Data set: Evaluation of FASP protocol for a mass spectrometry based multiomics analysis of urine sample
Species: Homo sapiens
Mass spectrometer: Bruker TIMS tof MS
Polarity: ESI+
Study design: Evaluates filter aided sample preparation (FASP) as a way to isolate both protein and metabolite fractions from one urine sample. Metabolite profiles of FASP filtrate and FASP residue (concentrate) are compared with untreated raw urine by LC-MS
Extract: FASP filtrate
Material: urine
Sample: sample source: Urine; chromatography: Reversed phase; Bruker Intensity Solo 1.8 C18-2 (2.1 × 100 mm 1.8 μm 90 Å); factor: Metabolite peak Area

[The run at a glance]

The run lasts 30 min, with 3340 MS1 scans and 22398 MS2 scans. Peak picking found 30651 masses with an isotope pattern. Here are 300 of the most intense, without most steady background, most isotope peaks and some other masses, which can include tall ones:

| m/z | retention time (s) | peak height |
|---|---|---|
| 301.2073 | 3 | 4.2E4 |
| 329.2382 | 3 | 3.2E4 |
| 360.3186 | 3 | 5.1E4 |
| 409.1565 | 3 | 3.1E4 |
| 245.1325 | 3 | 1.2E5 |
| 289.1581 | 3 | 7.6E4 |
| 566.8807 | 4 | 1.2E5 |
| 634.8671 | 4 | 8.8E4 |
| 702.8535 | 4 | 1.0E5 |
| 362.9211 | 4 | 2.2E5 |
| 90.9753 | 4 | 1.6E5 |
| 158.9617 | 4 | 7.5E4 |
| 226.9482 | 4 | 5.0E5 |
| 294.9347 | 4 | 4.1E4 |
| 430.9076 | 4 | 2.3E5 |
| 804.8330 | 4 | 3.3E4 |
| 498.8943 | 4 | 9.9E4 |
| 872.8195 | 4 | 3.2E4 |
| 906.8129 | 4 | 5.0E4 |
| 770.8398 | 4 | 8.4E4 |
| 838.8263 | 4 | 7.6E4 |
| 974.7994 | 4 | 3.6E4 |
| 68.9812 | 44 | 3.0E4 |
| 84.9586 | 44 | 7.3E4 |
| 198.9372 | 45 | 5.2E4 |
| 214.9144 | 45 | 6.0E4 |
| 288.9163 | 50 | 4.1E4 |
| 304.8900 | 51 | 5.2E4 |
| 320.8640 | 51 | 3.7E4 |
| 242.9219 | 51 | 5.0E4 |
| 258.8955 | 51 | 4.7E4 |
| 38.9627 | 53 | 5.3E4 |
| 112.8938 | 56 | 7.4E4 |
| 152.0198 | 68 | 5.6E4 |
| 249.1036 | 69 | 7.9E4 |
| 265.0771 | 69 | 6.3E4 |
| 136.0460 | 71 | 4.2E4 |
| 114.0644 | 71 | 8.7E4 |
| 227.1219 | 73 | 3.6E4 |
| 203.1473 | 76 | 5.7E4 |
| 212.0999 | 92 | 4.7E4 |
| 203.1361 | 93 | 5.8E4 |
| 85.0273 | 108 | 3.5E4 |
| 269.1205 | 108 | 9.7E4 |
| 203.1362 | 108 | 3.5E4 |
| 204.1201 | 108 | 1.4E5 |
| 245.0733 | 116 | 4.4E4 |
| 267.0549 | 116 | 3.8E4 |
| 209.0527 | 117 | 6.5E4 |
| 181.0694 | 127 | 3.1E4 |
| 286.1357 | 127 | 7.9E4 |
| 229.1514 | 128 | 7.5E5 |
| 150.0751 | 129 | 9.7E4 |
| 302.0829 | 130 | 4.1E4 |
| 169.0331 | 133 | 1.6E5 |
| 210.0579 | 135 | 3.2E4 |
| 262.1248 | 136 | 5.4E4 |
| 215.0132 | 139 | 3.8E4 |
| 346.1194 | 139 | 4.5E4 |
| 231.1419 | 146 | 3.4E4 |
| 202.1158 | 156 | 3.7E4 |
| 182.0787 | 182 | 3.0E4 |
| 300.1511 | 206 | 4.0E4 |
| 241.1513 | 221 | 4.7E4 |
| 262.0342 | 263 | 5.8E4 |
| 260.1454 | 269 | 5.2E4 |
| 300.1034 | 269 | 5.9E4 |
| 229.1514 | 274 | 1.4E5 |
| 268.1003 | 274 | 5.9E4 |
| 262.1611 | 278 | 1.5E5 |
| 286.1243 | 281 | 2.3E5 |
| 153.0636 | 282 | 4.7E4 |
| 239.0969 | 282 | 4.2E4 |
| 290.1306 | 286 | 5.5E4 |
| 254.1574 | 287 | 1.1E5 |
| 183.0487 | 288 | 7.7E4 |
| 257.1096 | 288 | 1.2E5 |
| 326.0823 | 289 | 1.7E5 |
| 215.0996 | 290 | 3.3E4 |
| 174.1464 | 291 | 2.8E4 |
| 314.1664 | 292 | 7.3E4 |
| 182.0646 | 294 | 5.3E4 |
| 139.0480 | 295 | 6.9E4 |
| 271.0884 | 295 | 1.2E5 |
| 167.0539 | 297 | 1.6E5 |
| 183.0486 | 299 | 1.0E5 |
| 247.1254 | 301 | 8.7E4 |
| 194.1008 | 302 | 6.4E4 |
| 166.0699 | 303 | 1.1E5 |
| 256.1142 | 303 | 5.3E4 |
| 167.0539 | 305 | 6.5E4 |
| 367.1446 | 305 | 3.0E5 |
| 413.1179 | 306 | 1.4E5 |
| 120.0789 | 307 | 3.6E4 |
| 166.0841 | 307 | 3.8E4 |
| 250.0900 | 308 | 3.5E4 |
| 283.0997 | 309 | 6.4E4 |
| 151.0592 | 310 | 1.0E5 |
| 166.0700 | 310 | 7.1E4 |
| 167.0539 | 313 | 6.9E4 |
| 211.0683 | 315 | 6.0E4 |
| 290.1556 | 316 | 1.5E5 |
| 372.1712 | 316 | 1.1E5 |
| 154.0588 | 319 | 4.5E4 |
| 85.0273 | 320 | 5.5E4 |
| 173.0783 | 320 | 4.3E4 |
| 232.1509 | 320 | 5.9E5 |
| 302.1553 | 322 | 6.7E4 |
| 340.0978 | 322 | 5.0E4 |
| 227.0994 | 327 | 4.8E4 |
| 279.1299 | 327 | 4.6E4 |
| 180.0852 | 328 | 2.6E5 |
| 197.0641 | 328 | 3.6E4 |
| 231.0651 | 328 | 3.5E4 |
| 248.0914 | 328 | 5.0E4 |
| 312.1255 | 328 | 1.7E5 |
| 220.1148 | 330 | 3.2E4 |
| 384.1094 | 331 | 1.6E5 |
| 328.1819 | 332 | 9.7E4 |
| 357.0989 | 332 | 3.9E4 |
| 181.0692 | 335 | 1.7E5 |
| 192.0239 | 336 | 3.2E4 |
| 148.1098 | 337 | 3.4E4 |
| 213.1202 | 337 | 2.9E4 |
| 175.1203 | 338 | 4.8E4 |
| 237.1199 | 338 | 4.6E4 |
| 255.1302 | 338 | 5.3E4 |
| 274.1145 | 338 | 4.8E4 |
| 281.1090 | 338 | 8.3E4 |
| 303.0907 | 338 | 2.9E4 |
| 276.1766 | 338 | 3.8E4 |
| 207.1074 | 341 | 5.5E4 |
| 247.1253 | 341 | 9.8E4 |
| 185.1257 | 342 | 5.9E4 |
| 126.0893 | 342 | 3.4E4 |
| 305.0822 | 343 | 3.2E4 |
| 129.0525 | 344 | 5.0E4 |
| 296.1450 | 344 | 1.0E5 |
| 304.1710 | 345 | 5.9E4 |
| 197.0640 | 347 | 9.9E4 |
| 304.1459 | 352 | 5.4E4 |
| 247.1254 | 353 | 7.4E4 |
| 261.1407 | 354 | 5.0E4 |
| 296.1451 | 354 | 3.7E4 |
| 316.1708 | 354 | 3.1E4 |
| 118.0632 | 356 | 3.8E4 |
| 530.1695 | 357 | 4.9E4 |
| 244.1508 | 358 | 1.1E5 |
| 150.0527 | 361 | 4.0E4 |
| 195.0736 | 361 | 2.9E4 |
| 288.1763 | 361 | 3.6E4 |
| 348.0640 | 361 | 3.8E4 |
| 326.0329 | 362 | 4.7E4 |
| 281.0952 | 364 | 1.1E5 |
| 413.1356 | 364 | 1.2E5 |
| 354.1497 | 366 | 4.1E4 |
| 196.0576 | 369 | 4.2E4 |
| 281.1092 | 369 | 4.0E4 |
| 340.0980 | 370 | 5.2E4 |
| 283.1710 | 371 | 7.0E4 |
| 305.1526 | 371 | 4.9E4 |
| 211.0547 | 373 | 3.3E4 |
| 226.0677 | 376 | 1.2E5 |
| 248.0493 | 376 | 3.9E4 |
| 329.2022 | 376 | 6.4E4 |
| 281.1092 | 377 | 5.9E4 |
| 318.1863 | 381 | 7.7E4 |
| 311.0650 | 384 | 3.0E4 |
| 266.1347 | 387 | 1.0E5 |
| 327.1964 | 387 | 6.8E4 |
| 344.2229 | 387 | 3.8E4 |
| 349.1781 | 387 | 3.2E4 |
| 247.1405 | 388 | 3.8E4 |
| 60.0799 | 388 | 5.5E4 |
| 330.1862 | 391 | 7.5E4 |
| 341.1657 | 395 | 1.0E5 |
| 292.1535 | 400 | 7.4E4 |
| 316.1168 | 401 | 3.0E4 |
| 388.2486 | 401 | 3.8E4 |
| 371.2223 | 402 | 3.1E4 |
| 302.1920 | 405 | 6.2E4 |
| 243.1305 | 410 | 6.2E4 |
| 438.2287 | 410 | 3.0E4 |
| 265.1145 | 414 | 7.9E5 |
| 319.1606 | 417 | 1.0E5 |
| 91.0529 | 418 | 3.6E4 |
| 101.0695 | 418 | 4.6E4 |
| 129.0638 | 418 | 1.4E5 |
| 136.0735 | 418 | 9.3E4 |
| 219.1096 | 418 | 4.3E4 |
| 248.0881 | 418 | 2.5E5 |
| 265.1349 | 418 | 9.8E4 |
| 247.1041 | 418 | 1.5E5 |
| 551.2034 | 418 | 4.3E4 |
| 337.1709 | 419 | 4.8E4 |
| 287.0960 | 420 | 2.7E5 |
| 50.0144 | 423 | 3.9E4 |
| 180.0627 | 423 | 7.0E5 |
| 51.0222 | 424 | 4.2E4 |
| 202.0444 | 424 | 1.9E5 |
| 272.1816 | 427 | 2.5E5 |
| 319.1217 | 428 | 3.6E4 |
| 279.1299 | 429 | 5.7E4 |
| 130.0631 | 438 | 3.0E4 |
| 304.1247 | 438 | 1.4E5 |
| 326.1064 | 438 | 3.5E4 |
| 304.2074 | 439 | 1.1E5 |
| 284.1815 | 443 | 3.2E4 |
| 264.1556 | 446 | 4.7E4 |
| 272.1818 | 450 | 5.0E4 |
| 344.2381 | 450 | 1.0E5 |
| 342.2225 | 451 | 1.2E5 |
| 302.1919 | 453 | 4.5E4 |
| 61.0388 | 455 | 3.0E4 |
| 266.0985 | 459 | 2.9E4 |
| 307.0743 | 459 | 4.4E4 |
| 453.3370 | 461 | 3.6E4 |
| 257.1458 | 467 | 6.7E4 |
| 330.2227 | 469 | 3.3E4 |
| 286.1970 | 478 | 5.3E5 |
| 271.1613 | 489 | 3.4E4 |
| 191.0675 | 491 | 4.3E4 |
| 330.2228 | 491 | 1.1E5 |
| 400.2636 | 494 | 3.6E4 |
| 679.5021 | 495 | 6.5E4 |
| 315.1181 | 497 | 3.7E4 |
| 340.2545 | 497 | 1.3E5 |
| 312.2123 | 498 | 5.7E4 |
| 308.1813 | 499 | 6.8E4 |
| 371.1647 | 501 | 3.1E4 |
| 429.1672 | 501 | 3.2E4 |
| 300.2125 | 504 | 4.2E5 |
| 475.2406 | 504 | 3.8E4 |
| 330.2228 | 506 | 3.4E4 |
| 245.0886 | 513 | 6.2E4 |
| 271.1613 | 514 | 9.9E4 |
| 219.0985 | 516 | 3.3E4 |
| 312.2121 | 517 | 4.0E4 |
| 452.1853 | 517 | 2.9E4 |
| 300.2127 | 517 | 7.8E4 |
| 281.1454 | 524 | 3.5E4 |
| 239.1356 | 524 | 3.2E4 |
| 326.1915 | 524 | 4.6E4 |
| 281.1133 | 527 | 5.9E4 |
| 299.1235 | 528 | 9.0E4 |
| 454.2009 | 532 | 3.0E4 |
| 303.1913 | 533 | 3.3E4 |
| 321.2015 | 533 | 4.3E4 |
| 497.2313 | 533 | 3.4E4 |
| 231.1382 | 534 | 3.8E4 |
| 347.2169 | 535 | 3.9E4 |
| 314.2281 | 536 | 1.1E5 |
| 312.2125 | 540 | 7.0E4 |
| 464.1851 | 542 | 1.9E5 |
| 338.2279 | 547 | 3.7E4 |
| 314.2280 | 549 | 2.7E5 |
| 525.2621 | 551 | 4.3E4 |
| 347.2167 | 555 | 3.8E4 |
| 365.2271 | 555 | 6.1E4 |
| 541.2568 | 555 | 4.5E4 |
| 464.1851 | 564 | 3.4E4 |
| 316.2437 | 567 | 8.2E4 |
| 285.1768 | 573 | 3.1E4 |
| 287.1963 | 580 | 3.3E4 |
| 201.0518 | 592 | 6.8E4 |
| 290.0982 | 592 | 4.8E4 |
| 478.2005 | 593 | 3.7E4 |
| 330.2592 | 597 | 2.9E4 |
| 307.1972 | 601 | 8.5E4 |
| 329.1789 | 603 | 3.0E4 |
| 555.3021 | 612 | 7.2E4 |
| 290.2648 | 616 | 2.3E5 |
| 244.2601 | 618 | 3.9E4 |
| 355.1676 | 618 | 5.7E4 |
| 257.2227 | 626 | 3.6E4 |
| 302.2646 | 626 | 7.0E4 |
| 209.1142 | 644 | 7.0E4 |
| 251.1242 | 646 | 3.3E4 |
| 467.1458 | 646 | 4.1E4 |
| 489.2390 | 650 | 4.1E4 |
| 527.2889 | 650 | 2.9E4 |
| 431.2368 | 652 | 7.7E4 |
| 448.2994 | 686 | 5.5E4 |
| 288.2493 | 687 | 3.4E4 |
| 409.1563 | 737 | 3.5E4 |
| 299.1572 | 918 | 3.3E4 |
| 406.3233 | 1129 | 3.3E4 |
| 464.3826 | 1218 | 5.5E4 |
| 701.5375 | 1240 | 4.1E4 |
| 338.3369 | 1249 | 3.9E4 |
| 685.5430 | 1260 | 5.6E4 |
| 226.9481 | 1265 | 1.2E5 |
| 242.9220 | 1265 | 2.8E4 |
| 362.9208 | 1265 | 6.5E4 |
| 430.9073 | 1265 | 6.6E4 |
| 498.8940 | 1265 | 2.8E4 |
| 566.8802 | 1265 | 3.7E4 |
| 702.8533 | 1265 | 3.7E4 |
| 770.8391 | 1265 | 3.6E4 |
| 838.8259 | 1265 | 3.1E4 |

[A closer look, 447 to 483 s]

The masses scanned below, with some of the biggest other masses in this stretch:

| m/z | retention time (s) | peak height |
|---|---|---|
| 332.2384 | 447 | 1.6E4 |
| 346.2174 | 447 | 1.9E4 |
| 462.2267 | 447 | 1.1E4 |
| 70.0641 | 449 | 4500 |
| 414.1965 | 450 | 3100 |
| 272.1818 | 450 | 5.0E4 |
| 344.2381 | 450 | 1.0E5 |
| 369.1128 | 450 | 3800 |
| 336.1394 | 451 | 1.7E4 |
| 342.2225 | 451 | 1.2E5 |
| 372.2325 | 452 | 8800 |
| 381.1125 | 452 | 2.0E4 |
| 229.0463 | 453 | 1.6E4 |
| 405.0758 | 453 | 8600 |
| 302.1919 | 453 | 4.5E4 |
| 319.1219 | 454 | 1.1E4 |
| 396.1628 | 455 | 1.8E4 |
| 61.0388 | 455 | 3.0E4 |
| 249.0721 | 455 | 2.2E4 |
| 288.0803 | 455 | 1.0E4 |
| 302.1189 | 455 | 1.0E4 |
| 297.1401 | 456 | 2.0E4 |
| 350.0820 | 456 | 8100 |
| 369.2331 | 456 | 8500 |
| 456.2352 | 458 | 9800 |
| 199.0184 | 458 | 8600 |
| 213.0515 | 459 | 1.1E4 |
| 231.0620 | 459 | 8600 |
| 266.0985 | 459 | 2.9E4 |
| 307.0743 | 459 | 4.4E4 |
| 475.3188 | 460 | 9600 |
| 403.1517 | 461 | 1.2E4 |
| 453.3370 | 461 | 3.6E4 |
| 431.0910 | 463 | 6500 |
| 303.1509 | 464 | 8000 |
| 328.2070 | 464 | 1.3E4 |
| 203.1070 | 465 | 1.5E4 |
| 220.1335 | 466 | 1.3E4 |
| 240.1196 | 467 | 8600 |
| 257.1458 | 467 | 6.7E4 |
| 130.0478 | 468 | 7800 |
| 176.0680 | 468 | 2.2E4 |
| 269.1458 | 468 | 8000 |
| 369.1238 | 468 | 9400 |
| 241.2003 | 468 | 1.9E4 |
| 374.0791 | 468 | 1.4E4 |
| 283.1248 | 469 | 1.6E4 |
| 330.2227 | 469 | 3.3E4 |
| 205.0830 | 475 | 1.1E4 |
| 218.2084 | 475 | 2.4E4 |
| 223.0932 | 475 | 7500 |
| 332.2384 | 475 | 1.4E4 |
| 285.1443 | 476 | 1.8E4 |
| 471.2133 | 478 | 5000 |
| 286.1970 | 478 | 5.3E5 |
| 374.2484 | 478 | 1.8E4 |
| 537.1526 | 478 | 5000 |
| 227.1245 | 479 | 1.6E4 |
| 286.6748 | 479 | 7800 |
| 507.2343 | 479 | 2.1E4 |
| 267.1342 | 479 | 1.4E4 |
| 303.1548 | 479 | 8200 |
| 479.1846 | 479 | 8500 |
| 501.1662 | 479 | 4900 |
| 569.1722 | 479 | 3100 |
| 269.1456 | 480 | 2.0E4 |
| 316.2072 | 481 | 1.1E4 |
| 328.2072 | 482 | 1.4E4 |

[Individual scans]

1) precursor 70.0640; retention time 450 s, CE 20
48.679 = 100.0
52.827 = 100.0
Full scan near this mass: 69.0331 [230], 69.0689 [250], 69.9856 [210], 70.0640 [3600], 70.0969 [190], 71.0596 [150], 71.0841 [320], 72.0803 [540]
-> Ion formula C4H8N+; adduct and structure open. A better scan would help confirm this. Some main peaks are unassigned, so the spectrum may be mixed.

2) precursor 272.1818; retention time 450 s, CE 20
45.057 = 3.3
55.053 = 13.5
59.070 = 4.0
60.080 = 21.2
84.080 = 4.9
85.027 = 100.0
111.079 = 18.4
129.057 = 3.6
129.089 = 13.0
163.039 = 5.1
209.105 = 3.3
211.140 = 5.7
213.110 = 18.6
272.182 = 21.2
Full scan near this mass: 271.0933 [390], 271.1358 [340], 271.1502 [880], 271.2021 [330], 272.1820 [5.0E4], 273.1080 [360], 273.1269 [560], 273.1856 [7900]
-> Ion formula C14H26NO4+; adduct and structure open. Class: Fatty Acyls.
Peaks: 55.053 = C4H7+ | 60.080 = C3H10N+ | 84.080 = C5H10N+ loss of C9H16O4 | 85.027 = C4H5O2+ loss of C10H21NO2 | 111.079 = C7H11O+ loss of C7H15NO3 | 129.089 = C7H13O2+ loss of C7H13NO2 | 213.110 = C11H17O4+ loss of C3H9N | 272.182 = C14H26NO4+ precursor

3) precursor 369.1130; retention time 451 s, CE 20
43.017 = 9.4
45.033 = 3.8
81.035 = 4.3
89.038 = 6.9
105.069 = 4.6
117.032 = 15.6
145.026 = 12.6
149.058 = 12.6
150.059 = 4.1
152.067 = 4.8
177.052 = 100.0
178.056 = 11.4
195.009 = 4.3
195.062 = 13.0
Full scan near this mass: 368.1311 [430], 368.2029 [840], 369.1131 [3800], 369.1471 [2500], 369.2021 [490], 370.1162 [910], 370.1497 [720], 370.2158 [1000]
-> [M+H]+ of C17H20O9; best candidate, uncertain: 3-O-Feruloylquinic acid, COc1cc(C=CC(=O)OC2CC(O)(C(=O)O)CC(O)C2O)ccc1O.
Structure candidates for C17H20O9 [M+H]+, most likely first: 3-O-Feruloylquinic acid, COc1cc(C=CC(=O)OC2CC(O)(C(=O)O)CC(O)C2O)ccc1O (0.57) | COc1ccc(C=CC(=O)OC2CC(O)(C(=O)O)CC(O)C2O)cc1O (0.05) | COc1cc(C=CC(=O)OC2CC(O)(OC=O)CC(O)C2O)ccc1O (0.04) | not listed (0.34)
Peaks: 43.017 = C2H3O+ | 81.035 = C5H5O+ | 89.038 = C7H5+ | 105.069 = C8H9+ | 117.032 = C8H5O+ | 149.058 = C9H9O2+ | 177.052 = C10H9O3+ loss of C7H12O6 | 195.062 = C10H11O4+ loss of C7H10O5

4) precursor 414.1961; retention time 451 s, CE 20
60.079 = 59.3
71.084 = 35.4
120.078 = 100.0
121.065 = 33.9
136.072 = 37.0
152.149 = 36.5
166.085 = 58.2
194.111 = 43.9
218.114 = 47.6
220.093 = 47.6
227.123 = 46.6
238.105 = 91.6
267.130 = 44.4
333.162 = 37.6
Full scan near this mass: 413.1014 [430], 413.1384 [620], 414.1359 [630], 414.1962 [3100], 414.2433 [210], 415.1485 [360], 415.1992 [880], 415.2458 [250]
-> Small ions: 71.084 C5H11+, 60.079 C3H10N+.

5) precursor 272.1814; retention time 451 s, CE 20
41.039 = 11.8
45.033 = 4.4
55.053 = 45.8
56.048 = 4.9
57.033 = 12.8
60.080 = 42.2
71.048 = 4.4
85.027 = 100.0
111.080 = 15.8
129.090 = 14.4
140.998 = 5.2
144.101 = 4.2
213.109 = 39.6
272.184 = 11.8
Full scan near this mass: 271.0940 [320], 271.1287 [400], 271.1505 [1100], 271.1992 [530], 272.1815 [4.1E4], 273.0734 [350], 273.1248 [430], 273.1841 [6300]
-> Ion formula C14H26NO4+; adduct and structure open. Class: Fatty Acyls.
Peaks: 41.039 = C3H5+ | 45.033 = C2H5O+ | 55.053 = C4H7+ | 56.048 = C3H6N+ | 57.033 = C3H5O+ | 60.080 = C3H10N+ | 71.048 = C4H7O+ | 85.027 = C4H5O2+ loss of C10H21NO2 | 111.080 = C7H11O+ loss of C7H15NO3 | 129.090 = C7H13O2+ loss of C7H13NO2 | 144.101 = C7H14NO2+ loss of C7H12O2 | 213.109 = C11H17O4+ loss of C3H9N | 272.184 = C14H26NO4+ precursor

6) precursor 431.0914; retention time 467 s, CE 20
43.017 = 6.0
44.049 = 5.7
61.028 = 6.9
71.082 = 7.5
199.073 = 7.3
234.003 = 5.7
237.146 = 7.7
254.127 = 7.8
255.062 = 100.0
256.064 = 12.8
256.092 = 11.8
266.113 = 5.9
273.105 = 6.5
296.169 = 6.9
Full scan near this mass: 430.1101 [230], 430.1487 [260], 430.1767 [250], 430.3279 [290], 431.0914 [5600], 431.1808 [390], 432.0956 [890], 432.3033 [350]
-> Ion formula probably C21H19O10+.
Peaks: 43.017 = C2H3O+ | 61.028 = C2H5O2+ | 199.073 = C13H11O2+ | 255.062 = C15H11O4+ loss of C6H8O6

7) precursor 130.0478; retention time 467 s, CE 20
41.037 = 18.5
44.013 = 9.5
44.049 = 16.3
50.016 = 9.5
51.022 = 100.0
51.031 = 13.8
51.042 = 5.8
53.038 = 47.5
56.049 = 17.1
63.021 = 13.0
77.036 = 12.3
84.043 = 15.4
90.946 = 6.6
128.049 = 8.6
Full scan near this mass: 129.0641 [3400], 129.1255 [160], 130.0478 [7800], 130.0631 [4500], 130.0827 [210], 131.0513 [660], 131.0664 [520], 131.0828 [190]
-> Likely formula C5H7NO3 ([M+H]+, ion C5H8NO3+).
Structure candidates for C5H7NO3 [M+H]+, most likely first: Pyroglutamic acid, O=C1CCC(C(=O)O)N1 (0.09) | 4-hydroxy-2,3-dihydro-1H-pyrrole-2-carboxylic acid, O=C(O)C1CC(O)=CN1 (0.04) | not listed (0.87)
Peaks: 41.037 = C3H5+ loss of C2H3NO3 | 44.013 = CH2NO+ loss of C4H6O2 | 44.049 = C2H6N+ loss of C3H2O3 | 51.022 = C4H3+ loss of CH5NO3 | 53.038 = C4H5+ loss of CH3NO3 | 56.049 = C3H6N+ loss of C2H2O3 | 84.043 = C4H6NO+ loss of CH2O2

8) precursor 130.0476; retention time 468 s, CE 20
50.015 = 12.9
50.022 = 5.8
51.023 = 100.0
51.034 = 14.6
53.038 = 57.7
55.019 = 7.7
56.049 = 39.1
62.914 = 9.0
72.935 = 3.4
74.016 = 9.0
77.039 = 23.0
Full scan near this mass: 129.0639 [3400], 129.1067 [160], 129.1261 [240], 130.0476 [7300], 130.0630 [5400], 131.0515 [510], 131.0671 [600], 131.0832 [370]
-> Likely formula C5H7NO3 ([M+H]+, ion C5H8NO3+).
Structure candidates for C5H7NO3 [M+H]+, most likely first: Pyroglutamic acid, O=C1CCC(C(=O)O)N1 (0.09) | 4-hydroxy-2,3-dihydro-1H-pyrrole-2-carboxylic acid, O=C(O)C1CC(O)=CN1 (0.04) | not listed (0.87)
Peaks: 51.023 = C4H3+ loss of CH5NO3 | 53.038 = C4H5+ loss of CH3NO3 | 55.019 = C3H3O+ loss of C2H5NO2 | 56.049 = C3H6N+ loss of C2H2O3

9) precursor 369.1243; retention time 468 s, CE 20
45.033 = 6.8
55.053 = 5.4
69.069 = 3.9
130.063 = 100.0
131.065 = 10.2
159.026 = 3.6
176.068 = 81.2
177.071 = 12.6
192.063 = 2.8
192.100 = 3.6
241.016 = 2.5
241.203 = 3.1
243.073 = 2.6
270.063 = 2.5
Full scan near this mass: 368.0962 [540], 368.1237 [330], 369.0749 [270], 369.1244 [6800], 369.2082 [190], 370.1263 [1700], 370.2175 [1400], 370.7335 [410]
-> Likely formula C16H17NO8 ([M+NH4]+, ion C16H21N2O8+).
Structure candidates for C16H17NO8 [M+NH4]+, most likely first: Indolylacetylglucuronide, O=C(Cc1c[nH]c2ccccc12)OC1OC(C(=O)O)C(O)C(O)C1O (0.33) | not listed (0.67)
Peaks: 45.033 = C2H5O+ | 55.053 = C4H7+ | 130.063 = C9H8N+ | 176.068 = C10H10NO2+ loss of C6H11NO6

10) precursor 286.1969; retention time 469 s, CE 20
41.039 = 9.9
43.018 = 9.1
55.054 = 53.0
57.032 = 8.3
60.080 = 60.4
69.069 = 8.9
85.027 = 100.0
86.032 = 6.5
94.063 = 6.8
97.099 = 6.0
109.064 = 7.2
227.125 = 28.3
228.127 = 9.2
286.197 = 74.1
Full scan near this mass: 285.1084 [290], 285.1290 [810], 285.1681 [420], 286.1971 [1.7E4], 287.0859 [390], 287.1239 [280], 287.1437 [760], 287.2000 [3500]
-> Ion formula C13H29NNaO4+; adduct and structure open. This ion alone may not settle the call.
Peaks: 41.039 = C3H5+ | 43.018 = C2H3O+ | 55.054 = C4H7+ | 57.032 = C3H5O+ | 60.080 = C3H10N+ | 69.069 = C5H9+ | 97.099 = C7H13+ | 227.125 = C10H20NaO4+ loss of C3H9N | 286.197 = C13H29NNaO4+ precursor

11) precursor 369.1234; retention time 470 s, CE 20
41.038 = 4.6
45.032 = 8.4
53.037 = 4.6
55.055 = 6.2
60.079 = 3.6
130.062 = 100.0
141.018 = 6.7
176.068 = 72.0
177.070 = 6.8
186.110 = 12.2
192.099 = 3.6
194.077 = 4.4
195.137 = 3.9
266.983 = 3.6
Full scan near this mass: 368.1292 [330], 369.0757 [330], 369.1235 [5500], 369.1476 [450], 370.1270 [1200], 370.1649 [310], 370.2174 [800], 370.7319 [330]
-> Likely formula C16H17NO8 ([M+NH4]+, ion C16H21N2O8+).
Structure candidates for C16H17NO8 [M+NH4]+, most likely first: Indolylacetylglucuronide, O=C(Cc1c[nH]c2ccccc12)OC1OC(C(=O)O)C(O)C(O)C1O (0.33) | not listed (0.67)
Peaks: 41.038 = C3H5+ | 45.032 = C2H5O+ | 53.037 = C4H5+ | 55.055 = C4H7+ | 141.018 = C6H5O4+ | 186.110 = C9H16NO3+ loss of C7H5NO5

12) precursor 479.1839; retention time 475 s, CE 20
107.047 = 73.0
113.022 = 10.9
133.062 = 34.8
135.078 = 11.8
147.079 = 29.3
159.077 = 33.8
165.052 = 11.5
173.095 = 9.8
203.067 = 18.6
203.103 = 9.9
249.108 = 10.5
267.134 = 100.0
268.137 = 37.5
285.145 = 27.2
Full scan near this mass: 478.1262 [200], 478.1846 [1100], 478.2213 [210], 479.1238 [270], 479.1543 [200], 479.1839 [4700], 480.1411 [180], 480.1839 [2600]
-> Likely formula C24H30O10 ([M+H]+, ion C24H31O10+). Class: Lignan glycosides.
Structure candidates for C24H30O10 [M+H]+, most likely first: Enterodiol glucuronide, O=C(O)C1OC(Oc2cccc(CC(CO)C(CO)Cc3cccc(O)c3)c2)C(O)C(O)C1O (0.11) | not listed (0.89)
Peaks: 107.047 = C7H7O+ | 113.022 = C5H5O3+ | 133.062 = C9H9O+ | 147.079 = C10H11O+ | 165.052 = C9H9O3+ | 173.095 = C12H13O+ | 203.067 = C12H11O3+ | 249.108 = C14H17O4+ | 267.134 = C18H19O2+ | 285.145 = C18H21O3+ loss of C6H10O7

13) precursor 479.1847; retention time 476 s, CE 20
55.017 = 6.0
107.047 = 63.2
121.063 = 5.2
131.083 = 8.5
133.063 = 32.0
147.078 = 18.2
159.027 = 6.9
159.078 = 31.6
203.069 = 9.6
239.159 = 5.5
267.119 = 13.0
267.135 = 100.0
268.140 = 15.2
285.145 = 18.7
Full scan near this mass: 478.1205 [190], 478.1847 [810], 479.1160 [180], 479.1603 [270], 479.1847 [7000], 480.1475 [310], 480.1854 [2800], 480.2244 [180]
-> Likely formula C24H30O10 ([M+H]+, ion C24H31O10+). Class: Lignan glycosides.
Structure candidates for C24H30O10 [M+H]+, most likely first: Enterodiol glucuronide, O=C(O)C1OC(Oc2cccc(CC(CO)C(CO)Cc3cccc(O)c3)c2)C(O)C(O)C1O (0.11) | not listed (0.89)
Peaks: 55.017 = C3H3O+ | 107.047 = C7H7O+ | 121.063 = C8H9O+ | 131.083 = C10H11+ | 133.063 = C9H9O+ | 147.078 = C10H11O+ | 159.027 = C6H7O5+ | 159.078 = C11H11O+ | 203.069 = C12H11O3+ | 267.119 = C14H19O5+ | 267.135 = C18H19O2+ | 285.145 = C18H21O3+ loss of C6H10O7

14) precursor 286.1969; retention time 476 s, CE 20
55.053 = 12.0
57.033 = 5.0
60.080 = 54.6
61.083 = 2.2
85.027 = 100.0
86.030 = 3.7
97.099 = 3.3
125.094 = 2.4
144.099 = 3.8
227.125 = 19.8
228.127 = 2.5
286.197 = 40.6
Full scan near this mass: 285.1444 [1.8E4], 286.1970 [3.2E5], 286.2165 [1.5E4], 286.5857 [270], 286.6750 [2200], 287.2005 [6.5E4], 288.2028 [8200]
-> Ion formula C15H28NO4+; adduct and structure open. Class: Fatty Acyls.
Peaks: 55.053 = C4H7+ | 57.033 = C3H5O+ | 60.080 = C3H10N+ | 85.027 = C4H5O2+ | 227.125 = C12H19O4+ loss of C3H9N | 286.197 = C15H28NO4+ precursor

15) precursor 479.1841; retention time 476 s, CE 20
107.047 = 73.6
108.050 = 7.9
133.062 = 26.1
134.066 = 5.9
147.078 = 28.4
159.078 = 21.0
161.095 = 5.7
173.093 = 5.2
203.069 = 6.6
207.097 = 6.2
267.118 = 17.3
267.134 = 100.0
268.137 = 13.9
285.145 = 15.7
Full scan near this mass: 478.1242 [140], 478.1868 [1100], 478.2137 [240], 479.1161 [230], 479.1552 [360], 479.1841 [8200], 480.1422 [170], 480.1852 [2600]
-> Likely formula C24H30O10 ([M+H]+, ion C24H31O10+). Class: Lignan glycosides. A better scan would help confirm this.
Peaks: 107.047 = C7H7O+ | 133.062 = C9H9O+ | 147.078 = C10H11O+ | 159.078 = C11H11O+ | 161.095 = C11H13O+ | 173.093 = C12H13O+ | 203.069 = C12H11O3+ | 267.134 = C18H19O2+ | 285.145 = C18H21O3+ loss of C6H10O7

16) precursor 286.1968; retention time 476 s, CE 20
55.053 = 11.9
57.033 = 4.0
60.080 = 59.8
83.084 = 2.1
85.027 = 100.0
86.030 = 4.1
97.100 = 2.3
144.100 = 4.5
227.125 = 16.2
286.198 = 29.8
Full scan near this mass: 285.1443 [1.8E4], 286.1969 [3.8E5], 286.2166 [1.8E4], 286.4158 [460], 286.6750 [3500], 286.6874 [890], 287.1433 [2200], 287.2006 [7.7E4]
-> Ion formula probably C15H28NO4+. Class: Fatty Acyls.
Peaks: 55.053 = C4H7+ | 60.080 = C3H10N+ | 85.027 = C4H5O2+ | 144.100 = C7H14NO2+ loss of C8H14O2 | 227.125 = C12H19O4+ loss of C3H9N | 286.198 = C15H28NO4+ precursor

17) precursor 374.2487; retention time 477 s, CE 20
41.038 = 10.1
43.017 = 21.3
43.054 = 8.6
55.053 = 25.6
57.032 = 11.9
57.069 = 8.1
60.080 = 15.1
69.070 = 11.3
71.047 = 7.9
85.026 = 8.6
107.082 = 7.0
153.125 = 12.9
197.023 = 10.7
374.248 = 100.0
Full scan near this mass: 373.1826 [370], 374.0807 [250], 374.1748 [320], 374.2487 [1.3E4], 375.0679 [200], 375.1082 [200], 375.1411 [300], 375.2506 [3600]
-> Ion formula probably C19H36NO6+. A better scan would help confirm this.
Peaks: 41.038 = C3H5+ | 43.017 = C2H3O+ | 43.054 = C3H7+ | 55.053 = C4H7+ | 57.032 = C3H5O+ | 57.069 = C4H9+ | 60.080 = C3H10N+ | 69.070 = C5H9+ | 153.125 = C10H17O+ | 374.248 = C19H36NO6+ precursor

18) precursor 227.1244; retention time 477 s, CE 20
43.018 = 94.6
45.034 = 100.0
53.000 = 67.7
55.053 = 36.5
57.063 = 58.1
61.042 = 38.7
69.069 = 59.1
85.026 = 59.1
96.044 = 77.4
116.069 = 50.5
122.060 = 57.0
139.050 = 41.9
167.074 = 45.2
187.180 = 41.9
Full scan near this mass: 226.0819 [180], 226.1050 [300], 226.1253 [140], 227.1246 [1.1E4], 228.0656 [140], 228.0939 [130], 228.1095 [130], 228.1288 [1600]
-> Appears at about the same time as scan 10, which has this ion among its fragments, so it may be a piece broken off in the ion source. From this scan alone: Ion formula probably C12H19O4+. Possibly formed in the source.
Peaks: 43.018 = C2H3O+ loss of C10H16O3 | 45.034 = C2H5O+ loss of C10H14O3 | 53.000 = C3HO+ loss of C9H18O3 | 55.053 = C4H7+ loss of C8H12O4 | 69.069 = C5H9+ loss of C7H10O4 | 85.026 = C4H5O2+ loss of C8H14O2

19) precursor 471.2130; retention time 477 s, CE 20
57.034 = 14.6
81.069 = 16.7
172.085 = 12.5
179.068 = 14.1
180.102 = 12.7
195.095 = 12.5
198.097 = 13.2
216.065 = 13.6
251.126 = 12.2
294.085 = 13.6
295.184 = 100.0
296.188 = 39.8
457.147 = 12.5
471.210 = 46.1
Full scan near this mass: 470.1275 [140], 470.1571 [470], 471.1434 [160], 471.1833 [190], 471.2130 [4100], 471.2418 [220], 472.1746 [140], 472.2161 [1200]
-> Mass differences fit C6H8O6 to 295.184. Small ions: 57.034 C3H5O+.

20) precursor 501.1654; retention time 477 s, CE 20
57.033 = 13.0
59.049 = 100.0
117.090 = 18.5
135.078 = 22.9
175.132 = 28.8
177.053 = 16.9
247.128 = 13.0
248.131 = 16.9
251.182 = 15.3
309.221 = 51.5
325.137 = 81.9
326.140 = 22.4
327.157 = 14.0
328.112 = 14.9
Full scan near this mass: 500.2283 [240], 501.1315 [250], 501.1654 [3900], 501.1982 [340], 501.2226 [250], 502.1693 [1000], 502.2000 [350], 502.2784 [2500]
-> Comes out with scan 12, and together they fit one molecule, C24H30O10, as [M+H]+ there and [M+Na]+ here. So this ion is probably C24H30NaO10+.
Peaks: 57.033 = C3H5O+ | 59.049 = C3H7O+ | 117.090 = C6H13O2+ | 135.078 = C7H12NaO+ | 175.132 = C9H19O3+ | 247.128 = C13H20NaO3+ | 325.137 = C18H22NaO4+ loss of C6H8O6

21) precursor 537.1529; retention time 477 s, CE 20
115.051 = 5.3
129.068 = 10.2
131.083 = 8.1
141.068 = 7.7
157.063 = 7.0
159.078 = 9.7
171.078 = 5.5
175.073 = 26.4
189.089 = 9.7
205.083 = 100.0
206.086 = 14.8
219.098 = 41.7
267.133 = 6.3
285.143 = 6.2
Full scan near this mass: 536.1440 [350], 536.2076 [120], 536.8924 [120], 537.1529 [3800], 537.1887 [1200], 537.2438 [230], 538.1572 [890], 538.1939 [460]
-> Candidate ion formulas, none certain: C20H29N2O15+, score 0.11.

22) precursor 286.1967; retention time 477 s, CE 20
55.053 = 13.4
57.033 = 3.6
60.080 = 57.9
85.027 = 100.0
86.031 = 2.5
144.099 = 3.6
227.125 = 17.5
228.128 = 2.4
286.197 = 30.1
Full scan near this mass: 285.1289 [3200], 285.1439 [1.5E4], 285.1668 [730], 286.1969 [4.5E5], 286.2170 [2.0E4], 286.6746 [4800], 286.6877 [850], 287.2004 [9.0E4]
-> Ion formula probably C15H28NO4+. Class: Fatty Acyls.
Peaks: 55.053 = C4H7+ | 60.080 = C3H10N+ | 85.027 = C4H5O2+ | 227.125 = C12H19O4+ loss of C3H9N | 286.197 = C15H28NO4+ precursor

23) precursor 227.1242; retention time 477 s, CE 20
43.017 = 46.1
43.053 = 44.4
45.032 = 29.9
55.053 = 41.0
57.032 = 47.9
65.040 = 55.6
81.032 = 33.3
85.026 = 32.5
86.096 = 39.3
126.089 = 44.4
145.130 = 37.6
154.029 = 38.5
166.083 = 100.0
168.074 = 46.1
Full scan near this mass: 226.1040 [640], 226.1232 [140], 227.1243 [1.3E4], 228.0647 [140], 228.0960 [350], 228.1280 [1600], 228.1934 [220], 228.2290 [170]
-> Elutes with scan 10, whose fragments include this mass, so it may be a piece formed before the scan. Going by this scan only: Small ions: 86.096 C5H12N+, 65.040 C5H5+, 57.032 C3H5O+, 55.053 C4H7+, 45.032 C2H5O+, 43.053 C3H7+, 43.017 C2H3O+. Often a marker: 86.096 (leucine or isoleucine immonium); isomers are possible.

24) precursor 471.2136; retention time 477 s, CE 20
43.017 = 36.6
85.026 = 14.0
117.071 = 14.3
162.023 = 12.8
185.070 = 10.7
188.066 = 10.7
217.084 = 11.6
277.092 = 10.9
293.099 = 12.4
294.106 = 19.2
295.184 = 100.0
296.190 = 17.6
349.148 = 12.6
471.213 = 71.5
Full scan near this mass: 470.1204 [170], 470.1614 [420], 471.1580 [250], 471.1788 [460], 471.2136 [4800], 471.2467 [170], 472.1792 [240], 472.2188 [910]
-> Mass differences fit C6H8O6 to 295.184. Small ions: 43.017 C2H3O+.

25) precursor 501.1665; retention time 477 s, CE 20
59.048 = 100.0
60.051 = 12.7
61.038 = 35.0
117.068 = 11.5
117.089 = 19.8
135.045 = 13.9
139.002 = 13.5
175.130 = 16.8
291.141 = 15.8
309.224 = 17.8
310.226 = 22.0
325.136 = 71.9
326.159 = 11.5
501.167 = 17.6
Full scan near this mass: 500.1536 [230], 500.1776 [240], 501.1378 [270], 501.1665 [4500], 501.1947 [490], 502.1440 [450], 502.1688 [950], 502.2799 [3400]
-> Comes out with scan 12, and the two masses fit one molecule, C24H30O10, as [M+H]+ there and [M+Na]+ here. The ion is then C24H30NaO10+.
Peaks: 59.048 = C3H7O+ | 117.089 = C6H13O2+ | 135.045 = C8H7O2+ | 175.130 = C9H19O3+ | 325.136 = C18H22NaO4+ loss of C6H8O6 | 501.167 = C24H30NaO10+ precursor

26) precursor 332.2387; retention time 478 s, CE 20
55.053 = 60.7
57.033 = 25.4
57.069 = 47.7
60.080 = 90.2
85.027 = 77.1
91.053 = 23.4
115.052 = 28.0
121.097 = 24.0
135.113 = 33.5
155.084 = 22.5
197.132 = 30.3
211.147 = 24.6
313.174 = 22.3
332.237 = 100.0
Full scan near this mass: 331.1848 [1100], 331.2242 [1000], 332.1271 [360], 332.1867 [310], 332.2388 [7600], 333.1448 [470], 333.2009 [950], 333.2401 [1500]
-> Likely formula C17H33NO5 ([M+H]+, ion C17H34NO5+). Class: Fatty Acyls. A better scan would help confirm this.
Peaks: 55.053 = C4H7+ | 57.033 = C3H5O+ | 57.069 = C4H9+ | 60.080 = C3H10N+ | 85.027 = C4H5O2+ | 91.053 = C7H7+ | 115.052 = C9H7+ | 155.084 = C12H11+

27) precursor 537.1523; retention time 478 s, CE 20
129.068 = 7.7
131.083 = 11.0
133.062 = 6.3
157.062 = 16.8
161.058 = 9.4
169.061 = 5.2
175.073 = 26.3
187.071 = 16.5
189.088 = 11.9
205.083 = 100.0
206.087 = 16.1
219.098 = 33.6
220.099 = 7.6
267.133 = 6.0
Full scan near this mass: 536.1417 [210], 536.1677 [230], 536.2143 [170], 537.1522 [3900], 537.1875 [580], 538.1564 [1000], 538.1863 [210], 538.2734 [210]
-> Candidate ion formulas, none certain: C20H29N2O15+, score 0.10.

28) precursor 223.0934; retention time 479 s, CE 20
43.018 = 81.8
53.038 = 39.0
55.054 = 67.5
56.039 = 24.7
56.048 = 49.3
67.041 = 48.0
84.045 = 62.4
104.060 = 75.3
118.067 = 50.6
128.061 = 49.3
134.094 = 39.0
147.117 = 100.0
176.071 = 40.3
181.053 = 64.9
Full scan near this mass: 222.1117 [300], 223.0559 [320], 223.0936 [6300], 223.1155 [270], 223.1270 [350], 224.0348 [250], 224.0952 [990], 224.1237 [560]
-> Ion formula C12H15O4+; adduct and structure open. A better scan would help confirm this.

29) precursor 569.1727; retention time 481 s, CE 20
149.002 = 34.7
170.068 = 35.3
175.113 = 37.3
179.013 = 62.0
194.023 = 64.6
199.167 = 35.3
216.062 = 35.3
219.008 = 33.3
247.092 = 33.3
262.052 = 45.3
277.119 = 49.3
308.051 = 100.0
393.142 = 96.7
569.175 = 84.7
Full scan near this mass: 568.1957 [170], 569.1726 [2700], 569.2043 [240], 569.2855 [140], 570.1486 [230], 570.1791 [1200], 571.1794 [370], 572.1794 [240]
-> Mass differences fit C6H8O6 to 393.142.

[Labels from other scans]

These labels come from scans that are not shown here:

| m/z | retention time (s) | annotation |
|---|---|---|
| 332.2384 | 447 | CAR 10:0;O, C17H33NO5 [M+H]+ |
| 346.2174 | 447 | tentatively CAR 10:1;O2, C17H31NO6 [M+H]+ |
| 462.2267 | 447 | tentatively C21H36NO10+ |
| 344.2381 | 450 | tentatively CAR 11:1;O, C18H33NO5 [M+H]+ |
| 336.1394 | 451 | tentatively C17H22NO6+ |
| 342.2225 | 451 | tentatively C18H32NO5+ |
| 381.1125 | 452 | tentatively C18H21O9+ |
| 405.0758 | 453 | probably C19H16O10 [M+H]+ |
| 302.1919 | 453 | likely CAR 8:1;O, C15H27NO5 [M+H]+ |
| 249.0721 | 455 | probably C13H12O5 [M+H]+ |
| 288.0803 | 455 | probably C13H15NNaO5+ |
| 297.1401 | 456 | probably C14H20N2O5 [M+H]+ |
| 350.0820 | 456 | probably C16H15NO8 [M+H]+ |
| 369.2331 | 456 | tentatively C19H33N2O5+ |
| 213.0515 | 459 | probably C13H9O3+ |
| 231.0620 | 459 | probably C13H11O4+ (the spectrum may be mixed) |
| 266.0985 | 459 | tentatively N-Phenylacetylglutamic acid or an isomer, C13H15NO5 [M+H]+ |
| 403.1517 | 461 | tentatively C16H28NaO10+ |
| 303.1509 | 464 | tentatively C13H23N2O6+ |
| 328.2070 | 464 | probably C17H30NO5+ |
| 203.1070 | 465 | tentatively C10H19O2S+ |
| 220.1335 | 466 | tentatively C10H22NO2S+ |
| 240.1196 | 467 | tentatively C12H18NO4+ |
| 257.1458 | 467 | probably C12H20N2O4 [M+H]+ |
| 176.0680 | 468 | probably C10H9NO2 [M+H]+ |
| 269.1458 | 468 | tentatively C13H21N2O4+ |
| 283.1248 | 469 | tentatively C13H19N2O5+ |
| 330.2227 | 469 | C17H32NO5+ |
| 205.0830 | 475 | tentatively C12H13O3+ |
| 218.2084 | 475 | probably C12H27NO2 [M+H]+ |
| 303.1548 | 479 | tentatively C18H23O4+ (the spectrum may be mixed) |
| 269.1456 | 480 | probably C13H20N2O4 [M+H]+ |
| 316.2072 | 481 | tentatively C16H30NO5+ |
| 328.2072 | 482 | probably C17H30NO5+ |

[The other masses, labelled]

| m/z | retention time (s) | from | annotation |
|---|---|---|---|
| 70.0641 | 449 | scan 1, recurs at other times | probably C4H8N+ (the spectrum may be mixed) (perhaps background, or a peak's tail) |
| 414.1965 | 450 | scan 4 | unknown |
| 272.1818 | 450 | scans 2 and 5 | C14H26NO4+ |
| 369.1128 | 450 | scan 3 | tentatively 3-O-Feruloylquinic acid, C17H20O9 [M+H]+ |
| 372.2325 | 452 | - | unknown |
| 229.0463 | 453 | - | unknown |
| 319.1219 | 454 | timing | probably [M+Na]+ of the molecule that gives 297.1401 (C14H20N2O5) |
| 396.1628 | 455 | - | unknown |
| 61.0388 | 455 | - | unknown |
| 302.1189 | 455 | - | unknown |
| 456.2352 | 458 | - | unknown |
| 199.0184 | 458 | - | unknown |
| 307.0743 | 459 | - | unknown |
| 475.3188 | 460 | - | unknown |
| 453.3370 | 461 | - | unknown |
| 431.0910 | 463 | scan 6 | tentatively C21H19O10+ |
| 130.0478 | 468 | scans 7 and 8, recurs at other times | probably C5H7NO3 [M+H]+ (perhaps background, or a peak's tail) |
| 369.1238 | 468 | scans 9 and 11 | probably C16H17NO8 [M+NH4]+ |
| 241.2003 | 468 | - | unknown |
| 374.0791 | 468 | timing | probably [M+Na]+ of the molecule that gives 369.1238 (C16H17NO8) |
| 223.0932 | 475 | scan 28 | probably C12H15O4+ |
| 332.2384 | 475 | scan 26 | probably C17H33NO5 [M+H]+ |
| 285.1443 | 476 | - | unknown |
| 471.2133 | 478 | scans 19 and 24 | unknown |
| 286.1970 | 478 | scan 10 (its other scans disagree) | probably C13H29NNaO4+ |
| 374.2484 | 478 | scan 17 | tentatively C19H36NO6+ |
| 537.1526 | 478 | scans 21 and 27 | unknown |
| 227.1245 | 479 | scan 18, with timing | C12H19O4+, probably an in-source fragment of the molecule that gives 286.1970 (C13H29NNaO4+) |
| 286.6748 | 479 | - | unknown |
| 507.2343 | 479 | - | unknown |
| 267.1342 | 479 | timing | probably an in-source fragment of the molecule that gives 479.1846 (C24H30O10) |
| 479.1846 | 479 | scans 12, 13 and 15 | probably C24H30O10 [M+H]+ |
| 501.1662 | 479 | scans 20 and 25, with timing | probably [M+Na]+ of the molecule that gives 479.1846 (C24H30O10) |
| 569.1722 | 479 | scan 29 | unknown |

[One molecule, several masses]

- At 456 s, 2 masses probably come from one molecule, C14H20N2O5: 297.1401 [M+H]+ and 319.1219 [M+Na]+.
- At 468 s, 2 masses probably come from one molecule, C16H17NO8: 369.1238 [M+NH4]+ and 374.0791 [M+Na]+.
- At 479 s, 3 masses probably come from one molecule, C24H30O10: 479.1846 [M+H]+, 501.1662 [M+Na]+ and 267.1342 fragment.